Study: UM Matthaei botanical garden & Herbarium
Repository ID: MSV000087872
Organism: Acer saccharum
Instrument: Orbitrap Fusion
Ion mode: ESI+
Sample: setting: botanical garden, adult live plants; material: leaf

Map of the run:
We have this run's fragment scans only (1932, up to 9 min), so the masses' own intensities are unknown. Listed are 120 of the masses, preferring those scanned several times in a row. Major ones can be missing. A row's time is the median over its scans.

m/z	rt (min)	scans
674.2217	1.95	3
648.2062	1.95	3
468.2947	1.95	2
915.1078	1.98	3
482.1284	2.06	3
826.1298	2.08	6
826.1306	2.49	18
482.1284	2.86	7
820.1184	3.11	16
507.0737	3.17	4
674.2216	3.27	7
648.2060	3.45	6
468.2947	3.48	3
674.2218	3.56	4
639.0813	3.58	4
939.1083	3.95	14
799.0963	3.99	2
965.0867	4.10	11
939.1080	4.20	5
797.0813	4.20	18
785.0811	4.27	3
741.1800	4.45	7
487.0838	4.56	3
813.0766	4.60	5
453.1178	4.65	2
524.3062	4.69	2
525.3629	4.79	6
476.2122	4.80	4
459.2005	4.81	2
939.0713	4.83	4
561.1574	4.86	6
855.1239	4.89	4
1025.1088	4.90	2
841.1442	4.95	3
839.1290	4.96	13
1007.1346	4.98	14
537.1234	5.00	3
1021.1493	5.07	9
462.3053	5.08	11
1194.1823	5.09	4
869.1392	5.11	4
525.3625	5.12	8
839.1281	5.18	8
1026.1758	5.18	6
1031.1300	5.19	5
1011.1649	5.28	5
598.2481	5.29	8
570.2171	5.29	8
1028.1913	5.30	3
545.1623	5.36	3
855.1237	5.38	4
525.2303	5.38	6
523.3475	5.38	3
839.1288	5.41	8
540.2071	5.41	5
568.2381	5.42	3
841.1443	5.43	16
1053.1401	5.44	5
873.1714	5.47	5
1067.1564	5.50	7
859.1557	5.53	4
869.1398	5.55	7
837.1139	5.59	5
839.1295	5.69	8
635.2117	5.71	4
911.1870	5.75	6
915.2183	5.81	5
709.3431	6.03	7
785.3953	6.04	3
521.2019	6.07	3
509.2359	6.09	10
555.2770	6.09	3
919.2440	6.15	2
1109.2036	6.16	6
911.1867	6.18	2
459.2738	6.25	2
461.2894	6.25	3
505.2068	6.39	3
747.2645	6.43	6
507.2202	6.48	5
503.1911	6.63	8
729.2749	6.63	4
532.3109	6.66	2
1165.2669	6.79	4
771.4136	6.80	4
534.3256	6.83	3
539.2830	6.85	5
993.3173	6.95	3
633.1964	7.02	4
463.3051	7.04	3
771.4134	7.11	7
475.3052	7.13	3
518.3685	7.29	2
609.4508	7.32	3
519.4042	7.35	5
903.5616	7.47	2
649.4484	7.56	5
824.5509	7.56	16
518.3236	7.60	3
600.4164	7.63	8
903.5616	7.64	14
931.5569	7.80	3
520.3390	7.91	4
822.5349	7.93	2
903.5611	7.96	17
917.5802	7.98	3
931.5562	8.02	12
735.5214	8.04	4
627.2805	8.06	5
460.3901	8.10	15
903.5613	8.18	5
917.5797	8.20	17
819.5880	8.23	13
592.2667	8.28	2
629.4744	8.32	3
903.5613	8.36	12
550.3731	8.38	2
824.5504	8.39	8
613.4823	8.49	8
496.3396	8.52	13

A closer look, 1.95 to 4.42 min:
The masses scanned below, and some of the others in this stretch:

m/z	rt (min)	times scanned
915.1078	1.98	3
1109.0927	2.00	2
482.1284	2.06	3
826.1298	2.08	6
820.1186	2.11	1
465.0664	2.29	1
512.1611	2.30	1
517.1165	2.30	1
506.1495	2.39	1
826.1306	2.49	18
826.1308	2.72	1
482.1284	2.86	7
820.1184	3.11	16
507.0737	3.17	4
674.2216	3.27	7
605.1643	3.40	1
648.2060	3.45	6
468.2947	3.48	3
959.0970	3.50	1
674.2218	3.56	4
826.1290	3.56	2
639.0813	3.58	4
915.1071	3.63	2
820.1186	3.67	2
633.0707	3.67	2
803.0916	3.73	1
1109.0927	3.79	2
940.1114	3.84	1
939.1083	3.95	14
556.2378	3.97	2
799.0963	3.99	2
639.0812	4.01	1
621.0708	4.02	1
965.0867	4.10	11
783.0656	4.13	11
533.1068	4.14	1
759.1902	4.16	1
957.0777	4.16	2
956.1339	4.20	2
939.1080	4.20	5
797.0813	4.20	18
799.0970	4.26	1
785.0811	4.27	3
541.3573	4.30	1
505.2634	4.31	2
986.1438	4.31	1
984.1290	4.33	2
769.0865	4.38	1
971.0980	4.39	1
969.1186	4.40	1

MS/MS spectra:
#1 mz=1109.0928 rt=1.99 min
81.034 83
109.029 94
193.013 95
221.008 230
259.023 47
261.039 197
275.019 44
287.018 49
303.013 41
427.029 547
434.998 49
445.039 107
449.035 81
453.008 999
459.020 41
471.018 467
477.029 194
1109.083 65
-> Fragments with one fitting formula: 109.029 C6H5O2+, 81.034 C5H5O+. Formula: undetermined. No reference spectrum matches.

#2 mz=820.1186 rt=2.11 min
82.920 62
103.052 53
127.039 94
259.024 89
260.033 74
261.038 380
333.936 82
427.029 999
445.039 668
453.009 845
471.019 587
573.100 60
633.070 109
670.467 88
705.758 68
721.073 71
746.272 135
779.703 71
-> Likely formula C34H26O23 ([M+NH4]+, ion C34H30NO23+). Likely class: Tannins.
Peak formulas, by exact mass: 633.070 C27H21O18+; 471.019 C21H11O13+; 445.039 C20H13O12+; 427.029 C20H11O11+; 261.038 C13H9O6+; 259.024 C13H7O6+
Possible structures for C34H26O23 [M+NH4]+ (probability): 12% Mallotinic acid, O=C(OC1OC2COC(=O)c3cc(O)c(O)c(O)c3-c3c(cc(Oc4c(C(=O)O)cc(O)c(O)c4O)c(O)c3O)C(=O)OC(C2O)C1O)c1cc(O)c(O)c(O)c1; 5% O=C(OC1OC2COC(=O)c3cc(Oc4c(C(=O)O)cc(O)c(O)c4O)c(O)c(O)c3-c3c(cc(O)c(O)c3O)C(=O)OC2C(O)C1O)c1cc(O)c(O)c(O)c1; 4% O=C(OC1C(O)OC2COC(=O)c3cc(O)c(O)c(O)c3-c3c(cc(Oc4c(C(=O)O)cc(O)c(O)c4O)c(O)c3O)C(=O)OC2C1O)c1cc(O)c(O)c(O)c1; 79% other

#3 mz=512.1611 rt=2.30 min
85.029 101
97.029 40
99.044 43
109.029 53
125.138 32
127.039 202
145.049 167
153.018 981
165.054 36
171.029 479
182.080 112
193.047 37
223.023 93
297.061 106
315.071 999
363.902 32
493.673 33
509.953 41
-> Tentatively 6-O-Galloylsucrose, O=C(OCC1OC(OC2(CO)OC(CO)C(O)C2O)C(O)C(O)C1O)c1cc(O)c(O)c(O)c1 or a related isomer (C19H26O15, [M+NH4]+).
Peak formulas, by exact mass: 315.071 C13H15O9+; 223.023 C10H7O6+; 182.080 C9H12NO3+; 171.029 C7H7O5+; 153.018 C7H5O4+; 145.049 C6H9O4+; 109.029 C6H5O2+; 99.044 C5H7O2+; 85.029 C4H5O2+
Possible structures for C19H26O15 [M+NH4]+ (probability): 16% 6-O-Galloylsucrose, O=C(OCC1OC(OC2(CO)OC(CO)C(O)C2O)C(O)C(O)C1O)c1cc(O)c(O)c(O)c1; 4% 6a(2)-O-Galloylsucrose, O=C(OCC1OC(CO)(OC2OC(CO)C(O)C(O)C2O)C(O)C1O)c1cc(O)c(O)c(O)c1; 80% other

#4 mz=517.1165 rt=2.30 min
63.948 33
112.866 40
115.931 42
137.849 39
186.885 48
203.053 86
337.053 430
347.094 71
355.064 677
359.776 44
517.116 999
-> Elutes with scan 3, and together they fit one molecule, C19H26O15, as [M+NH4]+ there and [M+Na]+ here. The ion is then C19H26NaO15+.
Peak formulas, by exact mass: 517.116 precursor; 355.064 C13H16NaO10+; 347.094 C12H20NaO10+; 337.053 C13H14NaO9+; 203.053 C6H12NaO6+
Possible structures for C19H26O15 [M+Na]+ (probability): 14% 2-O-Galloylsucrose, O=C(OC1C(OC2(CO)OC(CO)C(O)C2O)OC(CO)C(O)C1O)c1cc(O)c(O)c(O)c1; 11% 1a(2)-O-Galloylsucrose, O=C(OCC1(OC2OC(CO)C(O)C(O)C2O)OC(CO)C(O)C1O)c1cc(O)c(O)c(O)c1; 5% 6a(2)-O-Galloylsucrose, O=C(OCC1OC(CO)(OC2OC(CO)C(O)C(O)C2O)C(O)C1O)c1cc(O)c(O)c(O)c1; 5% O=C(OC1C(CO)OC(CO)(OC2OC(CO)C(O)C(O)C2O)C1O)c1cc(O)c(O)c(O)c1; 65% other

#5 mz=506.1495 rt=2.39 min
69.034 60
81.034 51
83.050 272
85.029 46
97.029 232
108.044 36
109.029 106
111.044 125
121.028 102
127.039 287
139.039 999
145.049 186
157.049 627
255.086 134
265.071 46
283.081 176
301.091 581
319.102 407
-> Likely formula C20H24O14 ([M+NH4]+, ion C20H28NO14+).
Peak formulas, by exact mass: 319.102 C13H19O9+; 301.091 C13H17O8+; 283.081 C13H15O7+; 265.071 C13H13O6+; 255.086 C12H15O6+; 157.049 C7H9O4+; 145.049 C6H9O4+; 139.039 C7H7O3+; 121.028 C7H5O2+; 111.044 C6H7O2+; 109.029 C6H5O2+; 97.029 C5H5O2+; 85.029 C4H5O2+; 83.050 C5H7O+; 81.034 C5H5O+; 69.034 C4H5O+

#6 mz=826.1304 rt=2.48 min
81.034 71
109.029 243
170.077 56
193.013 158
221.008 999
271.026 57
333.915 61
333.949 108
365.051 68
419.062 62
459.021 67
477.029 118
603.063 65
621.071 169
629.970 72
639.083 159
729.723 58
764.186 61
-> Likely formula C33H28O24 ([M+NH4]+, ion C33H32NO24+). Likely class: Tannins.
Peak formulas, by exact mass: 639.083 C26H23O19+; 621.071 C26H21O18+; 603.063 C26H19O17+; 477.029 C20H13O14+; 459.021 C20H11O13+; 419.062 C19H15O11+; 365.051 C16H13O10+; 193.013 C9H5O5+; 109.029 C6H5O2+; 81.034 C5H5O+
Possible structures for C33H28O24 [M+NH4]+ (probability): 12% O=C(OC1OC(CO)C2OC(=O)C34CC(=O)C(O)(OC35C(=O)OC3C(O)COC35O)C3(O)Oc5c(O)c(O)cc(c5C34)C(=O)OC1C2O)c1cc(O)c(O)c(O)c1; 88% other

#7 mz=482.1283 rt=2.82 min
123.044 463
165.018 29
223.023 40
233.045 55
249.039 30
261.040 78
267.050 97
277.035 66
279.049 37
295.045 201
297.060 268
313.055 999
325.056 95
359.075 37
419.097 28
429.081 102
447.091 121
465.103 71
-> Likely formula C21H20O12 ([M+NH4]+, ion C21H24NO12+). Likely class: Flavonoids.
Peak formulas, by exact mass: 465.103 C21H21O12+; 447.091 C21H19O11+; 429.081 C21H17O10+; 325.056 C14H13O9+; 313.055 C13H13O9+; 297.060 C13H13O8+; 295.045 C13H11O8+; 277.035 C13H9O7+; 267.050 C12H11O7+; 261.040 C13H9O6+; 233.045 C12H9O5+; 123.044 C7H7O2+

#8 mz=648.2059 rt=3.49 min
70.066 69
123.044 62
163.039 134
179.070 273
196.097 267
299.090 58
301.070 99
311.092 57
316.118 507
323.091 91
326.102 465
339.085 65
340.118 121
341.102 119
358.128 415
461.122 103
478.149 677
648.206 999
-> Likely formula C34H33NO12 ([M+H]+, ion C34H34NO12+).
Peak formulas, by exact mass: 648.206 precursor; 478.149 C26H24NO8+; 461.122 C26H21O8+; 358.128 C19H20NO6+; 341.102 C19H17O6+; 340.118 C19H18NO5+; 339.085 C19H15O6+; 326.102 C18H16NO5+; 323.091 C19H15O5+; 316.118 C17H18NO5+; 311.092 C18H15O5+; 301.070 C16H13O6+; 299.090 C17H15O5+; 196.097 C10H14NO3+; 179.070 C10H11O3+; 163.039 C9H7O3+; 123.044 C7H7O2+; 70.066 C4H8N+

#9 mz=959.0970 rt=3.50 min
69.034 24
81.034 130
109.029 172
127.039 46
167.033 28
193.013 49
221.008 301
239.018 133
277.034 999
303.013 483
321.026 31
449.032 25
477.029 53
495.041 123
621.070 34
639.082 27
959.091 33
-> Composition C40H31O28+; not identified further. Likely class: Tannins.
Peak formulas, by exact mass: 959.091 precursor; 495.041 C20H15O15+; 477.029 C20H13O14+; 277.034 C13H9O7+; 239.018 C10H7O7+; 193.013 C9H5O5+; 109.029 C6H5O2+; 81.034 C5H5O+

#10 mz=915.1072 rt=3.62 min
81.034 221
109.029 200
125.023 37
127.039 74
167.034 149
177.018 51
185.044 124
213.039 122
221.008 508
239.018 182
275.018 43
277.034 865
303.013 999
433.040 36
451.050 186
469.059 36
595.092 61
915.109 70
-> Composition C39H31O26+; not identified further. Likely class: Tannins.
Peak formulas, by exact mass: 915.109 precursor; 595.092 C25H23O17+; 451.050 C19H15O13+; 277.034 C13H9O7+; 275.018 C13H7O7+; 239.018 C10H7O7+; 213.039 C9H9O6+; 185.044 C8H9O5+; 177.018 C9H5O4+; 167.034 C8H7O4+; 109.029 C6H5O2+; 81.034 C5H5O+

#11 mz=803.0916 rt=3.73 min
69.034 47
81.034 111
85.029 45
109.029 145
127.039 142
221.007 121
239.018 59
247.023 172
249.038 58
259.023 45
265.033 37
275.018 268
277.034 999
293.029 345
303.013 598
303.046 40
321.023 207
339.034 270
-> Composition C34H27O23+; not identified further. Likely class: Tannins.
Peak formulas, by exact mass: 339.034 C14H11O10+; 321.023 C14H9O9+; 293.029 C13H9O8+; 277.034 C13H9O7+; 275.018 C13H7O7+; 259.023 C13H7O6+; 249.038 C12H9O6+; 247.023 C12H7O6+; 239.018 C10H7O7+; 109.029 C6H5O2+; 85.029 C4H5O2+; 81.034 C5H5O+; 69.034 C4H5O+

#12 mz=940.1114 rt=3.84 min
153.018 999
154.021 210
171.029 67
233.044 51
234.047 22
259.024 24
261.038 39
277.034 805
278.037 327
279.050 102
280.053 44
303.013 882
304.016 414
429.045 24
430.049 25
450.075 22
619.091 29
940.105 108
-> Tentatively Punicafolin, O=C(OC1OC2COC(=O)c3cc(O)c(O)c(O)c3-c3c(cc(O)c(O)c3O)C(=O)OC(C2OC(=O)c2cc(O)c(O)c(O)c2)C1OC(=O)c1cc(O)c(O)c(O)c1)c1cc(O)c(O)c(O)c1 or a related isomer (C41H30O26, [M+H]+). Likely class: Tannins. What was isolated is the M+1 isotope of that ion.

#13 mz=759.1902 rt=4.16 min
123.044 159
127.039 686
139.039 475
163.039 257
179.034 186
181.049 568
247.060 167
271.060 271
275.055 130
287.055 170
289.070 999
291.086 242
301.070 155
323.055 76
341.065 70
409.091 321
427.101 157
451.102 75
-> Likely formula C39H34O16 ([M+H]+, ion C39H35O16+). Likely class: Flavonoids.
Peak formulas, by exact mass: 451.102 C24H19O9+; 427.101 C22H19O9+; 409.091 C22H17O8+; 341.065 C18H13O7+; 323.055 C18H11O6+; 301.070 C16H13O6+; 291.086 C15H15O6+; 289.070 C15H13O6+; 287.055 C15H11O6+; 275.055 C14H11O6+; 271.060 C15H11O5+; 247.060 C13H11O5+; 181.049 C9H9O4+; 179.034 C9H7O4+; 163.039 C9H7O3+; 139.039 C7H7O3+; 123.044 C7H7O2+

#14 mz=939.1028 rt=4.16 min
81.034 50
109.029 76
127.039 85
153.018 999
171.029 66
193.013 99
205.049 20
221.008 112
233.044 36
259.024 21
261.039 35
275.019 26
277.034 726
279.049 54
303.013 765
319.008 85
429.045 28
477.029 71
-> Likely formula C41H30O26 ([M+H]+, ion C41H31O26+). Likely class: Tannins.
Peak formulas, by exact mass: 477.029 C20H13O14+; 279.049 C13H11O7+; 277.034 C13H9O7+; 193.013 C9H5O5+; 171.029 C7H7O5+; 153.018 C7H5O4+; 109.029 C6H5O2+; 81.034 C5H5O+
Possible structures for C41H30O26 [M+H]+ (probability): 24% Tellimagrandin II, O=C(OC1OC2COC(=O)c3cc(O)c(O)c(O)c3-c3c(cc(O)c(O)c3O)C(=O)OC2C(OC(=O)c2cc(O)c(O)c(O)c2)C1OC(=O)c1cc(O)c(O)c(O)c1)c1cc(O)c(O)c(O)c1; 3% O=C(OCC1OC(OC(=O)c2cc(O)c(O)c(O)c2)C2OC(=O)c3cc(O)c(O)c(O)c3-c3c(cc(O)c(O)c3O)C(=O)OC2C1OC(=O)c1cc(O)c(O)c(O)c1)c1cc(O)c(O)c(O)c1; 73% other

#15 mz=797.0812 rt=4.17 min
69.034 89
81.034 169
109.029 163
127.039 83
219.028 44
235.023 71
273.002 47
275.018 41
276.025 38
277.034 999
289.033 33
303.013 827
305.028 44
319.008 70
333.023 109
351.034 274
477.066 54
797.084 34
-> Composition C35H25O22+; not identified further. Likely class: Tannins.
Peak formulas, by exact mass: 797.084 precursor; 477.066 C21H17O13+; 351.034 C15H11O10+; 333.023 C15H9O9+; 305.028 C14H9O8+; 277.034 C13H9O7+; 275.018 C13H7O7+; 235.023 C11H7O6+; 219.028 C11H7O5+; 109.029 C6H5O2+; 81.034 C5H5O+; 69.034 C4H5O+

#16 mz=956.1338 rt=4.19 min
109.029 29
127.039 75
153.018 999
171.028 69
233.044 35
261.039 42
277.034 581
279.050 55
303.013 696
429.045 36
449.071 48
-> Comes out with scan 14, and together they fit one molecule, C41H30O26, as [M+H]+ there and [M+NH4]+ here. Tentatively Tellimagrandin II, O=C(OC1OC2COC(=O)c3cc(O)c(O)c(O)c3-c3c(cc(O)c(O)c3O)C(=O)OC2C(OC(=O)c2cc(O)c(O)c(O)c2)C1OC(=O)c1cc(O)c(O)c(O)c1)c1cc(O)c(O)c(O)c1 or a related isomer (C41H30O26, [M+NH4]+). Likely class: Tannins.
Peak formulas, by exact mass: 449.071 C20H17O12+; 279.050 C13H11O7+; 277.034 C13H9O7+; 261.039 C13H9O6+; 171.028 C7H7O5+; 153.018 C7H5O4+
Possible structures for C41H30O26 [M+NH4]+ (probability): 33% Tellimagrandin II, O=C(OC1OC2COC(=O)c3cc(O)c(O)c(O)c3-c3c(cc(O)c(O)c3O)C(=O)OC2C(OC(=O)c2cc(O)c(O)c(O)c2)C1OC(=O)c1cc(O)c(O)c(O)c1)c1cc(O)c(O)c(O)c1; 17% Nupharin A, O=C(OCC1OC(OC(=O)c2cc(O)c(O)c(O)c2)C(OC(=O)c2cc(O)c(O)c(O)c2)C2OC(=O)c3cc(O)c(O)c(O)c3-c3c(cc(O)c(O)c3O)C(=O)OC12)c1cc(O)c(O)c(O)c1; 5% Punicafolin, O=C(OC1OC2COC(=O)c3cc(O)c(O)c(O)c3-c3c(cc(O)c(O)c3O)C(=O)OC(C2OC(=O)c2cc(O)c(O)c(O)c2)C1OC(=O)c1cc(O)c(O)c(O)c1)c1cc(O)c(O)c(O)c1; 4% O=C1C(O)=CC2C(=O)OC3C(OC(=O)c4cc(O)c(O)c(O)c4)OC(COC(=O)c4cc(O)c(O)c(O)c4)C(OC(=O)c4cc(O)c(O)c(O)c4C2=C1O)C3OC(=O)c1cc(O)c(O)c(O)c1; 41% other

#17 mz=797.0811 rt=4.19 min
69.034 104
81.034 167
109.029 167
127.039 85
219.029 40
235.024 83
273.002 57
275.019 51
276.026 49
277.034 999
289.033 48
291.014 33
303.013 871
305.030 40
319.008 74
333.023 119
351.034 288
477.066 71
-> Composition C35H25O22+; not identified further. Likely class: Tannins.
Peak formulas, by exact mass: 477.066 C21H17O13+; 351.034 C15H11O10+; 333.023 C15H9O9+; 305.030 C14H9O8+; 289.033 C14H9O7+; 277.034 C13H9O7+; 275.019 C13H7O7+; 235.024 C11H7O6+; 219.029 C11H7O5+; 109.029 C6H5O2+; 81.034 C5H5O+; 69.034 C4H5O+

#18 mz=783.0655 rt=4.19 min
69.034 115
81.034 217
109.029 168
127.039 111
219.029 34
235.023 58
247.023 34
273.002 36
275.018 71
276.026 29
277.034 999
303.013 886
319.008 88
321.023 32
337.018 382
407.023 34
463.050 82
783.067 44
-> Likely formula C34H22O22 ([M+H]+, ion C34H23O22+). Likely class: Tannins.
Peak formulas, by exact mass: 783.067 precursor; 463.050 C20H15O13+; 337.018 C14H9O10+; 277.034 C13H9O7+; 275.018 C13H7O7+; 235.023 C11H7O6+; 109.029 C6H5O2+; 81.034 C5H5O+; 69.034 C4H5O+

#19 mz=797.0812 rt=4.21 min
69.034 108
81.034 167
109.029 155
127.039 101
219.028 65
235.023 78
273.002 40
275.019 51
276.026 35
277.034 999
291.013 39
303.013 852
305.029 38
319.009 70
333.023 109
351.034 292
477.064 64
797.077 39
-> Composition C35H25O22+; not identified further. Likely class: Tannins.
Peak formulas, by exact mass: 797.077 precursor; 351.034 C15H11O10+; 333.023 C15H9O9+; 277.034 C13H9O7+; 275.019 C13H7O7+; 235.023 C11H7O6+; 219.028 C11H7O5+; 109.029 C6H5O2+; 81.034 C5H5O+; 69.034 C4H5O+

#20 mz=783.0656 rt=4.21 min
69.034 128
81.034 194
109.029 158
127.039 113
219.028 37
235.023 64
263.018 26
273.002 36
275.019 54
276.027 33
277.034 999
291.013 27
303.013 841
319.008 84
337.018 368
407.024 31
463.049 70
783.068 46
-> Likely formula C34H22O22 ([M+H]+, ion C34H23O22+). Likely class: Tannins.
Peak formulas, by exact mass: 783.068 precursor; 463.049 C20H15O13+; 337.018 C14H9O10+; 277.034 C13H9O7+; 275.019 C13H7O7+; 235.023 C11H7O6+; 109.029 C6H5O2+; 81.034 C5H5O+; 69.034 C4H5O+

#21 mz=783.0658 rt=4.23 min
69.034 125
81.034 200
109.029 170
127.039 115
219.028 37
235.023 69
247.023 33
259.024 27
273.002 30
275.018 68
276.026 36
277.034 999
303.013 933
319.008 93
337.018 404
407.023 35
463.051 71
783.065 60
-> Likely formula C34H22O22 ([M+H]+, ion C34H23O22+). Likely class: Tannins.
Peak formulas, by exact mass: 783.065 precursor; 463.051 C20H15O13+; 337.018 C14H9O10+; 277.034 C13H9O7+; 275.018 C13H7O7+; 235.023 C11H7O6+; 109.029 C6H5O2+; 81.034 C5H5O+; 69.034 C4H5O+

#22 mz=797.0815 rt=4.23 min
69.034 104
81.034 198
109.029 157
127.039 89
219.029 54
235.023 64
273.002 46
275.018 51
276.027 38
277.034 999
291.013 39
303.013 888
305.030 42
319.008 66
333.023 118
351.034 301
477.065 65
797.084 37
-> Composition C35H25O22+; not identified further. Likely class: Tannins.
Peak formulas, by exact mass: 797.084 precursor; 477.065 C21H17O13+; 351.034 C15H11O10+; 333.023 C15H9O9+; 305.030 C14H9O8+; 277.034 C13H9O7+; 275.018 C13H7O7+; 235.023 C11H7O6+; 219.029 C11H7O5+; 109.029 C6H5O2+; 81.034 C5H5O+; 69.034 C4H5O+

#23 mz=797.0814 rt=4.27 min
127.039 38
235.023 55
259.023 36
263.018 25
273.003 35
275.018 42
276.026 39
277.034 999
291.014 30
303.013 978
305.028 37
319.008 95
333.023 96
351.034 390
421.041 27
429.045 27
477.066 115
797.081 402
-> Composition C35H25O22+; not identified further. Likely class: Tannins.
Peak formulas, by exact mass: 797.081 precursor; 477.066 C21H17O13+; 351.034 C15H11O10+; 333.023 C15H9O9+; 277.034 C13H9O7+; 275.018 C13H7O7+; 235.023 C11H7O6+

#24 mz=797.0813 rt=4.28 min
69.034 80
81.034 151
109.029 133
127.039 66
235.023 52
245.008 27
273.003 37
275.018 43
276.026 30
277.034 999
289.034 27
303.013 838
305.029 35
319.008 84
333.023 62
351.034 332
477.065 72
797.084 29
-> Composition C35H25O22+; not identified further. Likely class: Tannins.
Peak formulas, by exact mass: 797.084 precursor; 477.065 C21H17O13+; 351.034 C15H11O10+; 333.023 C15H9O9+; 277.034 C13H9O7+; 275.018 C13H7O7+; 235.023 C11H7O6+; 109.029 C6H5O2+; 81.034 C5H5O+; 69.034 C4H5O+

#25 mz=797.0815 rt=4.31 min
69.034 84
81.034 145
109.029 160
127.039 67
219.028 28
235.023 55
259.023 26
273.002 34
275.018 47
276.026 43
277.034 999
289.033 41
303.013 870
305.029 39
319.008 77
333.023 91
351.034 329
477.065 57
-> Composition C35H25O22+; not identified further. Likely class: Tannins.
Peak formulas, by exact mass: 477.065 C21H17O13+; 351.034 C15H11O10+; 333.023 C15H9O9+; 289.033 C14H9O7+; 277.034 C13H9O7+; 275.018 C13H7O7+; 235.023 C11H7O6+; 109.029 C6H5O2+; 81.034 C5H5O+; 69.034 C4H5O+

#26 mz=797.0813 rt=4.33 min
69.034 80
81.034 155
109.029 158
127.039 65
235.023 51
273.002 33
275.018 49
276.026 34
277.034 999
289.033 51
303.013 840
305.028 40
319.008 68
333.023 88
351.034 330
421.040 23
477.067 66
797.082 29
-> Composition C35H25O22+; not identified further. Likely class: Tannins.
Peak formulas, by exact mass: 797.082 precursor; 477.067 C21H17O13+; 351.034 C15H11O10+; 333.023 C15H9O9+; 305.028 C14H9O8+; 289.033 C14H9O7+; 277.034 C13H9O7+; 275.018 C13H7O7+; 235.023 C11H7O6+; 109.029 C6H5O2+; 81.034 C5H5O+; 69.034 C4H5O+

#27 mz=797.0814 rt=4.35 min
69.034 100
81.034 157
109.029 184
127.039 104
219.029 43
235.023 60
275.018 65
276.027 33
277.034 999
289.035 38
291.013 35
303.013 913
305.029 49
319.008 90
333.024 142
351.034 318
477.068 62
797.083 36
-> Composition C35H25O22+; not identified further. Likely class: Tannins.
Peak formulas, by exact mass: 797.083 precursor; 477.068 C21H17O13+; 351.034 C15H11O10+; 333.024 C15H9O9+; 305.029 C14H9O8+; 277.034 C13H9O7+; 275.018 C13H7O7+; 235.023 C11H7O6+; 219.029 C11H7O5+; 109.029 C6H5O2+; 81.034 C5H5O+; 69.034 C4H5O+

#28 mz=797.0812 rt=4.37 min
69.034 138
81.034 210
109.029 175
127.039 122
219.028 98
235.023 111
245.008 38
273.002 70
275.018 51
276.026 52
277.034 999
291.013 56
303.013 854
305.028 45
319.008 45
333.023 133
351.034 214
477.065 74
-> Composition C35H25O22+; not identified further. Likely class: Tannins.
Peak formulas, by exact mass: 477.065 C21H17O13+; 351.034 C15H11O10+; 333.023 C15H9O9+; 305.028 C14H9O8+; 291.013 C13H7O8+; 277.034 C13H9O7+; 275.018 C13H7O7+; 235.023 C11H7O6+; 219.028 C11H7O5+; 109.029 C6H5O2+; 81.034 C5H5O+; 69.034 C4H5O+

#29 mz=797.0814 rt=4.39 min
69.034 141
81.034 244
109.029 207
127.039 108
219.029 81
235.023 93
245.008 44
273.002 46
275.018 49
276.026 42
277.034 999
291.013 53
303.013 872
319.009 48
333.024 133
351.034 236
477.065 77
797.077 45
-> Composition C35H25O22+; not identified further. Likely class: Tannins.
Peak formulas, by exact mass: 797.077 precursor; 477.065 C21H17O13+; 351.034 C15H11O10+; 333.024 C15H9O9+; 291.013 C13H7O8+; 277.034 C13H9O7+; 275.018 C13H7O7+; 235.023 C11H7O6+; 219.029 C11H7O5+; 109.029 C6H5O2+; 81.034 C5H5O+; 69.034 C4H5O+

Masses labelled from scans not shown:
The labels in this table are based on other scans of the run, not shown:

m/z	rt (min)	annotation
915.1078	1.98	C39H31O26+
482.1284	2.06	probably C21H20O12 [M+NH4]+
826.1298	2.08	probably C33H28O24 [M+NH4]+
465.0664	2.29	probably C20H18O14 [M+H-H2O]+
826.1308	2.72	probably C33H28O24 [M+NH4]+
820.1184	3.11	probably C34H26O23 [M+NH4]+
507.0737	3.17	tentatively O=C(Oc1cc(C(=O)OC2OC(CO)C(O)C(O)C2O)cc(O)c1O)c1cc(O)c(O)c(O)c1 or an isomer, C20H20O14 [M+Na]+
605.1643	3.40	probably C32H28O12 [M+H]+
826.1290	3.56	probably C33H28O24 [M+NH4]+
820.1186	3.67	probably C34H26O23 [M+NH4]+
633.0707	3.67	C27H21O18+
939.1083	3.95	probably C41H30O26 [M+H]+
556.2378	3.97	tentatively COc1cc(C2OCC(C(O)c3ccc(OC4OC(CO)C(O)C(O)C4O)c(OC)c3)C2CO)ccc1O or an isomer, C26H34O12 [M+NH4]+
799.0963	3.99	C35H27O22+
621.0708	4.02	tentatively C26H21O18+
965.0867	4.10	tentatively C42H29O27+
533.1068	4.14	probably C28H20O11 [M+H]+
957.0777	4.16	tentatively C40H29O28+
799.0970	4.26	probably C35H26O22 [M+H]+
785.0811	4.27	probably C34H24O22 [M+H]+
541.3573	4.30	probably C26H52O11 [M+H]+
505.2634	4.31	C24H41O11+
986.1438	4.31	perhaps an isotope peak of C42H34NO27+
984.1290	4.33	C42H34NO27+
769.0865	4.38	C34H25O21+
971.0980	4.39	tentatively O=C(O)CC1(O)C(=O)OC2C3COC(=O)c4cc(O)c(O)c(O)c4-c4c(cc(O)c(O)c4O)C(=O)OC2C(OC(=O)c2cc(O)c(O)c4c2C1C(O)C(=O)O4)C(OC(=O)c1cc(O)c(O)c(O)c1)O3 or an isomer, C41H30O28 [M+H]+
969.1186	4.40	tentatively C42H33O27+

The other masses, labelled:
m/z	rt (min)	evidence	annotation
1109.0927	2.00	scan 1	unassigned
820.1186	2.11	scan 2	probably C34H26O23 [M+NH4]+
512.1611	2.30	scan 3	tentatively 6-O-Galloylsucrose or an isomer, C19H26O15 [M+NH4]+
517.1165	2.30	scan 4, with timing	probably [M+Na]+ of the molecule that gives 512.1611 (tentatively 6-O-Galloylsucrose or an isomer)
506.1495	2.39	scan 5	probably C20H24O14 [M+NH4]+
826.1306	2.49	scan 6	probably C33H28O24 [M+NH4]+
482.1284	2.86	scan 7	probably C21H20O12 [M+NH4]+
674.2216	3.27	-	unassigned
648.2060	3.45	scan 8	probably C34H33NO12 [M+H]+
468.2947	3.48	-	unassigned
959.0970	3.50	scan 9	C40H31O28+
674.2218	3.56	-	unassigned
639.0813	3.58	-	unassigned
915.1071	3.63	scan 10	C39H31O26+
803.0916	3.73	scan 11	C34H27O23+
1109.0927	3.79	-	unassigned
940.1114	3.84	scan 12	perhaps an isotope peak of C41H31O26+
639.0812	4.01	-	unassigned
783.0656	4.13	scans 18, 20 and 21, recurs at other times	probably C34H22O22 [M+H]+ (perhaps background, or a peak's tail)
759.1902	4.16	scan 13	probably C39H34O16 [M+H]+
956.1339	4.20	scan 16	tentatively Tellimagrandin II or an isomer, C41H30O26 [M+NH4]+
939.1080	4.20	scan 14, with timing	probably [M+H]+ of the molecule that gives 956.1339 (tentatively Tellimagrandin II or an isomer)
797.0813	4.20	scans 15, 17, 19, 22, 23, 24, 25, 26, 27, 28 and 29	C35H25O22+

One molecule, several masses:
- At 2.30 min, 2 masses probably come from one molecule, tentatively 6-O-Galloylsucrose or an isomer (C19H26O15): 512.1611 [M+NH4]+ and 517.1165 [M+Na]+.
- At 4.20 min, 2 masses probably come from one molecule, tentatively Tellimagrandin II or an isomer (C41H30O26): 956.1339 [M+NH4]+ and 939.1080 [M+H]+.